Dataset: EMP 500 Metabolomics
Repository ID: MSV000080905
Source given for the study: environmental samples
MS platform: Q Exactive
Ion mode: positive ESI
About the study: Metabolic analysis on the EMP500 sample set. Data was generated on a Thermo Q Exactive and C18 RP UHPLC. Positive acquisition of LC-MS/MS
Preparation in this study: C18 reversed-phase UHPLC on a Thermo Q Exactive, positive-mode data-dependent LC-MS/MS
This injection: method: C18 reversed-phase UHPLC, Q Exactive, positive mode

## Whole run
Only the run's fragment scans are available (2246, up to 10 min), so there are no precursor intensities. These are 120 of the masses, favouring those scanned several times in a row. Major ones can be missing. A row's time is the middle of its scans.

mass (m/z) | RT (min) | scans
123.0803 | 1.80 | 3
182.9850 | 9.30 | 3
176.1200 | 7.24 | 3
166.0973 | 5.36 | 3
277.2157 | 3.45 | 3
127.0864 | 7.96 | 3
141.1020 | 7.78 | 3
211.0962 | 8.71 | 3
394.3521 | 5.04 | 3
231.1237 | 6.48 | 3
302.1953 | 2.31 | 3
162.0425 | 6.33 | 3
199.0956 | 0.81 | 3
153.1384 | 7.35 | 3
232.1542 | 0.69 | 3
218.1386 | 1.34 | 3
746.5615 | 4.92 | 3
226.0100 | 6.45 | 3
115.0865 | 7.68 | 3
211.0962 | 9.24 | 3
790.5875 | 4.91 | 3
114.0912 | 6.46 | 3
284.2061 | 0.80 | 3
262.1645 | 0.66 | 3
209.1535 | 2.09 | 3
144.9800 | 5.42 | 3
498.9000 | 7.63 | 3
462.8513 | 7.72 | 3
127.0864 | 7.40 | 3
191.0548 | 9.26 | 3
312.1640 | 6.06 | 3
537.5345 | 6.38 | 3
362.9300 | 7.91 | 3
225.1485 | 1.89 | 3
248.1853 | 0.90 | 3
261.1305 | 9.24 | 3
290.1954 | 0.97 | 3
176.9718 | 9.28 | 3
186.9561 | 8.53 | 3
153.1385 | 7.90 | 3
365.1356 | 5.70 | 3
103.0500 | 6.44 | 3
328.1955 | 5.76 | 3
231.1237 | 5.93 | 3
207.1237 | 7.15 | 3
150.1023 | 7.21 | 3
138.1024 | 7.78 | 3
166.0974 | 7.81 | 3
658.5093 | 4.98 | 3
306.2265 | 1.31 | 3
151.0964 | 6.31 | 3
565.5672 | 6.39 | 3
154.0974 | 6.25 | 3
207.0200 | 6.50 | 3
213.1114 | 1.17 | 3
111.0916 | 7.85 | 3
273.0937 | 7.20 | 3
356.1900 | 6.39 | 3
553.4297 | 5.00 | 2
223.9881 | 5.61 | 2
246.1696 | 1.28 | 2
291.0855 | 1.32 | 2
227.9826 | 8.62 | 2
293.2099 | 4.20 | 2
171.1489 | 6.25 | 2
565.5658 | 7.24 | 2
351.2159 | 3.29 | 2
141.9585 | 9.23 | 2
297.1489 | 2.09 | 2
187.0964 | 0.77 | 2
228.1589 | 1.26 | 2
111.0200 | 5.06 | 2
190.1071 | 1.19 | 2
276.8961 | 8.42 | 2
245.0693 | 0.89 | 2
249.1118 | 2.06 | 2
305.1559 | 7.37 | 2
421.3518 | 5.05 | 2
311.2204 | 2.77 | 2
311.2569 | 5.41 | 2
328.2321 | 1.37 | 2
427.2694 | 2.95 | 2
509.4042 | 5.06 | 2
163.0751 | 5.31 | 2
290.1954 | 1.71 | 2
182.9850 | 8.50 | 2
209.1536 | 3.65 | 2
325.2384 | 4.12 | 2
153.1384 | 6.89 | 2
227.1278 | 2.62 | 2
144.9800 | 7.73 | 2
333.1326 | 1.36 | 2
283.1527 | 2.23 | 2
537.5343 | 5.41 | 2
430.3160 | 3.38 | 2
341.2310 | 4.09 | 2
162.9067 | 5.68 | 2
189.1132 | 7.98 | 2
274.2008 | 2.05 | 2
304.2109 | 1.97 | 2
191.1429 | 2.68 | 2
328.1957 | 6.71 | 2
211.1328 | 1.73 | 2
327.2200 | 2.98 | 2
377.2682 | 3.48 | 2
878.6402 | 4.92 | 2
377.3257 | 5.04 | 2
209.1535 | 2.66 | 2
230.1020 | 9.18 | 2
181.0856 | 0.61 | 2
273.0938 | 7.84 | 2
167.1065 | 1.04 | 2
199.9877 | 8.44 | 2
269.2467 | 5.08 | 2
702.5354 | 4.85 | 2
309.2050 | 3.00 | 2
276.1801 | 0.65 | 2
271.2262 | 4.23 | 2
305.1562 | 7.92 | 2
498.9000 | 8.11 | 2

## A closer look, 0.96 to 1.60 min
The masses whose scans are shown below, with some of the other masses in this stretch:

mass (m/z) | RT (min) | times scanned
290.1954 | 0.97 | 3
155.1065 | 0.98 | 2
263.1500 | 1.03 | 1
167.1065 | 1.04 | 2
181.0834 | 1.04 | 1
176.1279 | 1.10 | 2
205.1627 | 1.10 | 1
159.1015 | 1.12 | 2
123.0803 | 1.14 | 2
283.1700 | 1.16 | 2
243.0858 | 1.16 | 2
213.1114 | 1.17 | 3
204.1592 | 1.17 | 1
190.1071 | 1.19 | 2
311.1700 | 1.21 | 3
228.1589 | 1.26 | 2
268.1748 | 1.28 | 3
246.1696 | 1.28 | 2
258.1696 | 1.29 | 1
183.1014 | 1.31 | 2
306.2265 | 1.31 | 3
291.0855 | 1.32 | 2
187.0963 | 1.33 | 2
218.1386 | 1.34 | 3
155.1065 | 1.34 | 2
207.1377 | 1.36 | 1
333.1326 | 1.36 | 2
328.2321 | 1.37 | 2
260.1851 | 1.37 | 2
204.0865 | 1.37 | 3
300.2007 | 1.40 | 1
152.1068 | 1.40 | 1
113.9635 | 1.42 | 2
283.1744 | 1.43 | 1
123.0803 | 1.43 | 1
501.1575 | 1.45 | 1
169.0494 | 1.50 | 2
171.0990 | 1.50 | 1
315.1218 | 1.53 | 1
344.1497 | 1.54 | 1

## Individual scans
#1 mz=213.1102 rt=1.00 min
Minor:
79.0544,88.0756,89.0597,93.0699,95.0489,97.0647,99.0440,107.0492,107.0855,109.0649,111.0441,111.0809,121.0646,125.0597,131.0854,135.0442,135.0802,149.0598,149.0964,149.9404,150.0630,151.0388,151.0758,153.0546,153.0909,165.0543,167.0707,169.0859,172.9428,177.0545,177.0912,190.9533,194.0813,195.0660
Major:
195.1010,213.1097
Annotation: Tentative composition C9H18NaO4+. This spectrum alone may not be enough to confirm it.

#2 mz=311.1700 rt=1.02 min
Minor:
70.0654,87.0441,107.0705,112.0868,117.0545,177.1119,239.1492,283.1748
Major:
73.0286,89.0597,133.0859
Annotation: Low-mass fragments fit 89.0597 C4H9O2+, 73.0286 C3H5O2+, 70.0654 C4H8N+.

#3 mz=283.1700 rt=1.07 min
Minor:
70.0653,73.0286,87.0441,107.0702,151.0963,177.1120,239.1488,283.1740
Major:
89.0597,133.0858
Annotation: Low-mass fragments fit 89.0597 C4H9O2+, 87.0441 C4H7O2+, 73.0286 C3H5O2+.

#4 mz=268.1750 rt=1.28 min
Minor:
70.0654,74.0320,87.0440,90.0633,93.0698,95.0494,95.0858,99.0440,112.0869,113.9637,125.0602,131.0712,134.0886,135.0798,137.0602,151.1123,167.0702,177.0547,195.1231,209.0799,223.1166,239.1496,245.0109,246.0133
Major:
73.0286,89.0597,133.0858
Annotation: C11H26NO6+; most likely C11H22O6 as [M+NH4]+. No structure assigned. Estimated probability 0.96.
Peak formulas, by exact mass: m/z 73.0286 C3H5O2+; m/z 89.0597 C4H9O2+; m/z 99.0440 C5H7O2+; m/z 133.0858 C6H13O3+; m/z 195.1231 C8H19O5+ loss of C3H7NO
Structure candidates for C11H22O6 [M+NH4]+, most likely first: CCOCCOCCOCCOCCOC=O (in silico) (10%); 3-[2-[2-[2-(2-hydroxyethoxy)ethoxy]ethoxy]ethoxy]propanal, O=CCCOCCOCCOCCOCCO (9%); 2-[2-[2-[2-(oxiran-2-ylmethoxy)ethoxy]ethoxy]ethoxy]ethanol, OCCOCCOCCOCCOCC1CO1 (4%); other (77%)

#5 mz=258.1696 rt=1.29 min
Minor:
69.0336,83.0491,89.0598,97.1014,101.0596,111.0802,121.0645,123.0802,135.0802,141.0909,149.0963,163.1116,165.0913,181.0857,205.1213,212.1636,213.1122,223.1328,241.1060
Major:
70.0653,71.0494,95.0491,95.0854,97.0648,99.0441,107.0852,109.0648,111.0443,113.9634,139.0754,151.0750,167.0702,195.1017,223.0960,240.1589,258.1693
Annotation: Tentative composition C13H24NO4+. Estimated probability 0.85.
Peak formulas, by exact mass: m/z 69.0336 C4H5O+; m/z 71.0494 C4H7O+; m/z 83.0491 C5H7O+; m/z 89.0598 C4H9O2+; m/z 95.0491 C6H7O+; m/z 95.0854 C7H11+; m/z 97.0648 C6H9O+; m/z 97.1014 C7H13+; m/z 99.0441 C5H7O2+; m/z 101.0596 C5H9O2+; m/z 107.0852 C8H11+; m/z 109.0648 C7H9O+; m/z 111.0443 C6H7O2+; m/z 111.0802 C7H11O+; m/z 121.0645 C8H9O+; m/z 123.0802 C8H11O+; m/z 135.0802 C9H11O+; m/z 139.0754 C8H11O2+; m/z 141.0909 C8H13O2+; m/z 149.0963 C10H13O+; m/z 163.1116 C11H15O+; m/z 165.0913 C10H13O2+; m/z 181.0857 C10H13O3+; m/z 195.1017 C11H15O3+; m/z 205.1213 C13H17O2+ loss of 2 H2O + NH3; m/z 212.1636 C12H22NO2+ loss of CH2O2; m/z 213.1122 C11H17O4+ loss of C2H7N; m/z 223.1328 C13H19O3+ loss of H2O + NH3; m/z 240.1589 C13H22NO3+ loss of H2O; m/z 258.1693 precursor

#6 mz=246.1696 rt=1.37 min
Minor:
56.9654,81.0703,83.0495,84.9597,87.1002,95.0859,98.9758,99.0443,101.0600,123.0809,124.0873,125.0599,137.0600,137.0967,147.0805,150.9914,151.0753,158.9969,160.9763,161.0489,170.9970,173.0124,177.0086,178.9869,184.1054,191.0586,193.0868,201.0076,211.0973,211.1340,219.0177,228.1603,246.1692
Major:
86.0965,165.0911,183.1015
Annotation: Composition C12H24NO4+; not identified further. Estimated probability 1.00. Likely class: Carboxylic acids and derivatives.
Peak formulas, by exact mass: m/z 86.0965 C5H12N+; m/z 95.0859 C7H11+; m/z 99.0443 C5H7O2+; m/z 101.0600 C5H9O2+; m/z 123.0809 C8H11O+; m/z 125.0599 C7H9O2+; m/z 137.0967 C9H13O+; m/z 151.0753 C9H11O2+; m/z 165.0911 C10H13O2+; m/z 183.1015 C10H15O3+; m/z 228.1603 C12H22NO3+ loss of H2O; m/z 246.1692 precursor

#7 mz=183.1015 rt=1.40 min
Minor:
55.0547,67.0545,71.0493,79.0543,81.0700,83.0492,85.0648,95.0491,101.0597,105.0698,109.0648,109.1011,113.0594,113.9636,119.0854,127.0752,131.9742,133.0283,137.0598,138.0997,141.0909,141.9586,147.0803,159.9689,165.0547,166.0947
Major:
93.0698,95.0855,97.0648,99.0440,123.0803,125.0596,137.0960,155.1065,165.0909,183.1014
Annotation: Composition C10H15O3+; not identified further. Estimated probability 1.00.
Peak formulas, by exact mass: m/z 55.0547 C4H7+; m/z 67.0545 C5H7+; m/z 71.0493 C4H7O+; m/z 81.0700 C6H9+; m/z 83.0492 C5H7O+; m/z 85.0648 C5H9O+ loss of C5H6O2; m/z 93.0698 C7H9+ loss of C3H6O3; m/z 95.0491 C6H7O+ loss of C4H8O2; m/z 95.0855 C7H11+ loss of C3H4O3; m/z 97.0648 C6H9O+ loss of C4H6O2; m/z 99.0440 C5H7O2+ loss of C5H8O; m/z 101.0597 C5H9O2+ loss of C5H6O; m/z 105.0698 C8H9+ loss of C2H6O3; m/z 109.0648 C7H9O+ loss of C3H6O2; m/z 109.1011 C8H13+ loss of C2H2O3; m/z 113.0594 C6H9O2+ loss of C4H6O; m/z 119.0854 C9H11+ loss of CH2O2 + H2O; m/z 123.0803 C8H11O+ loss of C2H4O2; m/z 125.0596 C7H9O2+ loss of C3H6O; m/z 127.0752 C7H11O2+ loss of C3H4O; m/z 137.0598 C8H9O2+ loss of C2H6O; m/z 137.0960 C9H13O+ loss of CH2O2; m/z 141.0909 C8H13O2+ loss of C2H2O; m/z 147.0803 C10H11O+ loss of 2 H2O; m/z 155.1065 C9H15O2+ loss of CO; m/z 165.0909 C10H13O2+ loss of H2O; m/z 183.1014 precursor

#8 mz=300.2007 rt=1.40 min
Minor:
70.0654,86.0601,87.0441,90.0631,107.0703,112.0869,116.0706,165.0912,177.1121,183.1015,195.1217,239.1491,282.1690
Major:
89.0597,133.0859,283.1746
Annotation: Hexaethylene glycol, OCCOCCOCCOCCOCCOCCO; C12H26O7, [M+NH4]+. No standard was run. Estimated probability 0.93. Likely class: Organooxygen compounds.
Peak formulas, by exact mass: m/z 89.0597 C4H9O2+ (*CCOCCO); m/z 133.0859 C6H13O3+ (*CCOCCOCCO); m/z 183.1015 C10H15O3+; m/z 283.1746 C12H27O7+ loss of NH3
Structure candidates for C12H26O7 [M+NH4]+, most likely first: Hexaethylene glycol, OCCOCCOCCOCCOCCOCCO (93%); other (7%)

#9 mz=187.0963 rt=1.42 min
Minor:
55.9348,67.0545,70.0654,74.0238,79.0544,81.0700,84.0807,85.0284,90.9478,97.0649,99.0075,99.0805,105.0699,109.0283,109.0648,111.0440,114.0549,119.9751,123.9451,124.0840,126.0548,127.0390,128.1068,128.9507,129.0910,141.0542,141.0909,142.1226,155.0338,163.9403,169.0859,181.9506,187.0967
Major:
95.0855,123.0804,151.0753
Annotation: Composition C9H15O4+; not identified further. Estimated probability 1.00.
Peak formulas, by exact mass: m/z 79.0544 C6H7+; m/z 81.0700 C6H9+; m/z 85.0284 C4H5O2+; m/z 95.0855 C7H11+ loss of C2H4O4; m/z 105.0699 C8H9+; m/z 109.0283 C6H5O2+; m/z 109.0648 C7H9O+ loss of C2H6O3; m/z 123.0804 C8H11O+ loss of CH2O2 + H2O; m/z 127.0390 C6H7O3+ loss of C3H8O; m/z 129.0910 C7H13O2+ loss of C2H2O2; m/z 141.0909 C8H13O2+ loss of CH2O2; m/z 151.0753 C9H11O2+ loss of 2 H2O; m/z 169.0859 C9H13O3+ loss of H2O; m/z 187.0967 precursor

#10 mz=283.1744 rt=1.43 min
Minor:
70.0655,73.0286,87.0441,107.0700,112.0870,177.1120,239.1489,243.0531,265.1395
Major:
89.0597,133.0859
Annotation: C12H26O7, seen as [M+H]+. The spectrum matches Hexaethylene glycol, OCCOCCOCCOCCOCCOCCO (MSI level 2). Belongs to Organic oxygen compounds / Organooxygen compounds.
Peak formulas, by exact mass: m/z 87.0441 C4H7O2+; m/z 89.0597 C4H9O2+ (*CCOCCO); m/z 133.0859 C6H13O3+ (*CCOCCOCCO); m/z 177.1120 C8H17O4+ (*CCOCCOCCOCCO); m/z 239.1489 C10H23O6+ loss of C2H4O

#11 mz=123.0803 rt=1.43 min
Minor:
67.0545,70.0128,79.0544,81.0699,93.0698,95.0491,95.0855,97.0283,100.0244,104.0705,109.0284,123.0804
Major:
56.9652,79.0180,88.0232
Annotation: C8H11O+; most likely C8H10O as [M+H]+. No structure assigned. Estimated probability 0.98.
Peak formulas, by exact mass: m/z 67.0545 C5H7+ loss of C3H4O; m/z 79.0180 C5H3O+ loss of C3H8; m/z 79.0544 C6H7+ loss of C2H4O; m/z 81.0699 C6H9+ loss of C2H2O; m/z 95.0855 C7H11+ loss of CO; m/z 123.0804 precursor

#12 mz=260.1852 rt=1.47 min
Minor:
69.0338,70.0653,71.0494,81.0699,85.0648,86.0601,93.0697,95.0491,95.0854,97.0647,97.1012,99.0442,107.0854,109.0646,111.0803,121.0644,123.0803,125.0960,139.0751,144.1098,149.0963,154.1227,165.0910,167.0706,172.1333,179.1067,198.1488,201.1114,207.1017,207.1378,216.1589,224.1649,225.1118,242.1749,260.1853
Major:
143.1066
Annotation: Composition C13H26NO4+; not identified further. Estimated probability 0.99.
Peak formulas, by exact mass: m/z 95.0491 C6H7O+; m/z 107.0854 C8H11+; m/z 123.0803 C8H11O+; m/z 125.0960 C8H13O+; m/z 139.0751 C8H11O2+; m/z 143.1066 C8H15O2+; m/z 242.1749 C13H24NO3+ loss of H2O; m/z 260.1853 precursor

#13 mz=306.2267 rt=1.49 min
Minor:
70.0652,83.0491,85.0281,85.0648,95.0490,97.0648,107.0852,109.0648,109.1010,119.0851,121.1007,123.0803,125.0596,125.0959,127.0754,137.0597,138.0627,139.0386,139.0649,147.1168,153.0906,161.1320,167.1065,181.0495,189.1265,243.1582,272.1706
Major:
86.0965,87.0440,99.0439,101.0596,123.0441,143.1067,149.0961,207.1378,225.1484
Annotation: Tentative composition C15H32NO5+. This spectrum alone may not be enough to confirm it. Estimated probability 0.55.
Peak formulas, by exact mass: m/z 83.0491 C5H7O+; m/z 85.0281 C4H5O2+; m/z 85.0648 C5H9O+; m/z 87.0440 C4H7O2+; m/z 95.0490 C6H7O+; m/z 97.0648 C6H9O+; m/z 99.0439 C5H7O2+; m/z 101.0596 C5H9O2+; m/z 107.0852 C8H11+; m/z 109.0648 C7H9O+; m/z 109.1010 C8H13+; m/z 119.0851 C9H11+; m/z 121.1007 C9H13+; m/z 123.0441 C7H7O2+; m/z 123.0803 C8H11O+; m/z 125.0596 C7H9O2+; m/z 125.0959 C8H13O+; m/z 127.0754 C7H11O2+; m/z 137.0597 C8H9O2+; m/z 139.0386 C7H7O3+; m/z 143.1067 C8H15O2+; m/z 147.1168 C11H15+; m/z 149.0961 C10H13O+; m/z 153.0906 C9H13O2+; m/z 161.1320 C12H17+; m/z 167.1065 C10H15O2+; m/z 189.1265 C13H17O+; m/z 207.1378 C13H19O2+; m/z 225.1484 C13H21O3+; m/z 243.1582 C13H23O4+

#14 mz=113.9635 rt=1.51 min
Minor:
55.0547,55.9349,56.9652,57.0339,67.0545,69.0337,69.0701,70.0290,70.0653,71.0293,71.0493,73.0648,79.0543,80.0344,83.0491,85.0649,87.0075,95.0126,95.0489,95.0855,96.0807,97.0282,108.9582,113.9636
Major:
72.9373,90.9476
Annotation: Probably not a sample metabolite as such: iron adduct ion, FeC2H4NO+. Estimated probability 0.97.

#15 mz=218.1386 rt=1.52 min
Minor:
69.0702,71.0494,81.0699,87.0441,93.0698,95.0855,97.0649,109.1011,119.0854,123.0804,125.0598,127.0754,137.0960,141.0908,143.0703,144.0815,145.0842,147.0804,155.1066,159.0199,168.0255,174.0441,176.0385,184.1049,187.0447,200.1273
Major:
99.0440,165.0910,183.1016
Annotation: Composition C10H20NO4+; not identified further. Estimated probability 1.00.
Peak formulas, by exact mass: m/z 87.0441 C4H7O2+; m/z 95.0855 C7H11+; m/z 99.0440 C5H7O2+; m/z 123.0804 C8H11O+; m/z 125.0598 C7H9O2+; m/z 127.0754 C7H11O2+ loss of C3H9NO2; m/z 137.0960 C9H13O+; m/z 141.0908 C8H13O2+ loss of C2H7NO2; m/z 143.0703 C7H11O3+ loss of C3H9NO; m/z 155.1066 C9H15O2+ loss of CH5NO2; m/z 165.0910 C10H13O2+ loss of 2 H2O + NH3; m/z 183.1016 C10H15O3+ loss of H2O + NH3

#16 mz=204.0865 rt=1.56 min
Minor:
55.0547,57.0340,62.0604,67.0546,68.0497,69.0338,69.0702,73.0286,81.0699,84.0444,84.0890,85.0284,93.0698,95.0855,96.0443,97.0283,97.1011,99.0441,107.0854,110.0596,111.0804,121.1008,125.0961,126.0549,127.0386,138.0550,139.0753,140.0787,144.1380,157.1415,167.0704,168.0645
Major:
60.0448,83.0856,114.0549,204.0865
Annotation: Composition C8H14NO5+; not identified further. Estimated probability 1.00.
Peak formulas, by exact mass: m/z 55.0547 C4H7+; m/z 57.0340 C3H5O+; m/z 60.0448 C2H6NO+; m/z 62.0604 C2H8NO+; m/z 67.0546 C5H7+; m/z 68.0497 C4H6N+; m/z 69.0702 C5H9+; m/z 81.0699 C6H9+; m/z 83.0856 C6H11+; m/z 84.0444 C4H6NO+; m/z 85.0284 C4H5O2+; m/z 93.0698 C7H9+; m/z 96.0443 C5H6NO+; m/z 97.0283 C5H5O2+; m/z 99.0441 C5H7O2+; m/z 110.0596 C6H8NO+ loss of C2H6O4; m/z 111.0804 C7H11O+ loss of CH3NO4; m/z 114.0549 C5H8NO2+ loss of C3H6O3; m/z 126.0549 C6H8NO2+ loss of C2H6O3; m/z 127.0386 C6H7O3+ loss of C2H7NO2; m/z 138.0550 C7H8NO2+; m/z 168.0645 C8H10NO3+ loss of 2 H2O; m/z 204.0865 precursor

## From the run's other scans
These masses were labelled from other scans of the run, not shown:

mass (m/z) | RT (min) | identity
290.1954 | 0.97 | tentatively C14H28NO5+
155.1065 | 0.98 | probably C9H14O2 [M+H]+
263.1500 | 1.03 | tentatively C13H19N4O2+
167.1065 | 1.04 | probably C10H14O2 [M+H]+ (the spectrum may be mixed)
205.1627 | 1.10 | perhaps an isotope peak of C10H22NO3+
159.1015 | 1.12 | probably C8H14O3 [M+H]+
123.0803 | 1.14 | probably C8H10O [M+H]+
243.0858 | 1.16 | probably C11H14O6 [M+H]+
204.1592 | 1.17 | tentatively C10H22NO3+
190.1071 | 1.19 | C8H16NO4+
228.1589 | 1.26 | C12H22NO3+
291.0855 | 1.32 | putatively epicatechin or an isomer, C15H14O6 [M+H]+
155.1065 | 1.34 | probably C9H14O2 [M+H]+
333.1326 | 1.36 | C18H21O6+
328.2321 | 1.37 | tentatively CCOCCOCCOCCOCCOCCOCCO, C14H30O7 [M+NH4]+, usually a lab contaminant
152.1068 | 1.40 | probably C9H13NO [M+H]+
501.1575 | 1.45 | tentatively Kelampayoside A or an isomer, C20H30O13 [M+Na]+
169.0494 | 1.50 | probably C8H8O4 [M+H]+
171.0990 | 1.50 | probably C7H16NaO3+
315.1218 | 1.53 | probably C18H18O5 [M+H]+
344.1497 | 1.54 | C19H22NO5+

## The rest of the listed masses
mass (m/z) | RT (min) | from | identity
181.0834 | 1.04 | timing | probably [M+Na]+ of the molecule that gives 159.1015 (C8H14O3)
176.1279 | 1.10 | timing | probably [M+NH4]+ of the molecule that gives 159.1015 (C8H14O3)
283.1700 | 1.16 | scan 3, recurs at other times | not assigned (perhaps background, or a peak's tail)
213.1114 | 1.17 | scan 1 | tentatively C9H18NaO4+
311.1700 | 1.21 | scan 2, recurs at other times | not assigned (perhaps background, or a peak's tail)
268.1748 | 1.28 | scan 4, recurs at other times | probably C11H22O6 [M+NH4]+ (perhaps background, or a peak's tail)
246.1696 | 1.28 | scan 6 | C12H24NO4+
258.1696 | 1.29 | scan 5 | tentatively C13H24NO4+
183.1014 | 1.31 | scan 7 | C10H15O3+
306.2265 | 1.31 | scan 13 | tentatively C15H32NO5+
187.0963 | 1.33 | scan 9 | C9H15O4+
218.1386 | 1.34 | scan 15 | C10H20NO4+
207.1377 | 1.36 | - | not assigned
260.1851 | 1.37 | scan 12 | C13H26NO4+
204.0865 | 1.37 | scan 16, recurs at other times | C8H14NO5+ (perhaps background, or a peak's tail)
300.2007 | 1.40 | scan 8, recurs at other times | Hexaethylene glycol, C12H26O7 [M+NH4]+, usually a lab contaminant (perhaps background, or a peak's tail)
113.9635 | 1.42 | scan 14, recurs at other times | probably an iron adduct ion (perhaps background, or a peak's tail)
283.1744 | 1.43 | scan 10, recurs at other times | putatively Hexaethylene glycol, C12H26O7 [M+H]+, usually a lab contaminant (perhaps background, or a peak's tail)
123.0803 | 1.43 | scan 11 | probably C8H10O [M+H]+

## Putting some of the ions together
- At 1.12 min, 3 masses probably come from one molecule, C8H14O3: 159.1015 [M+H]+, 181.0834 [M+Na]+ and 176.1279 [M+NH4]+.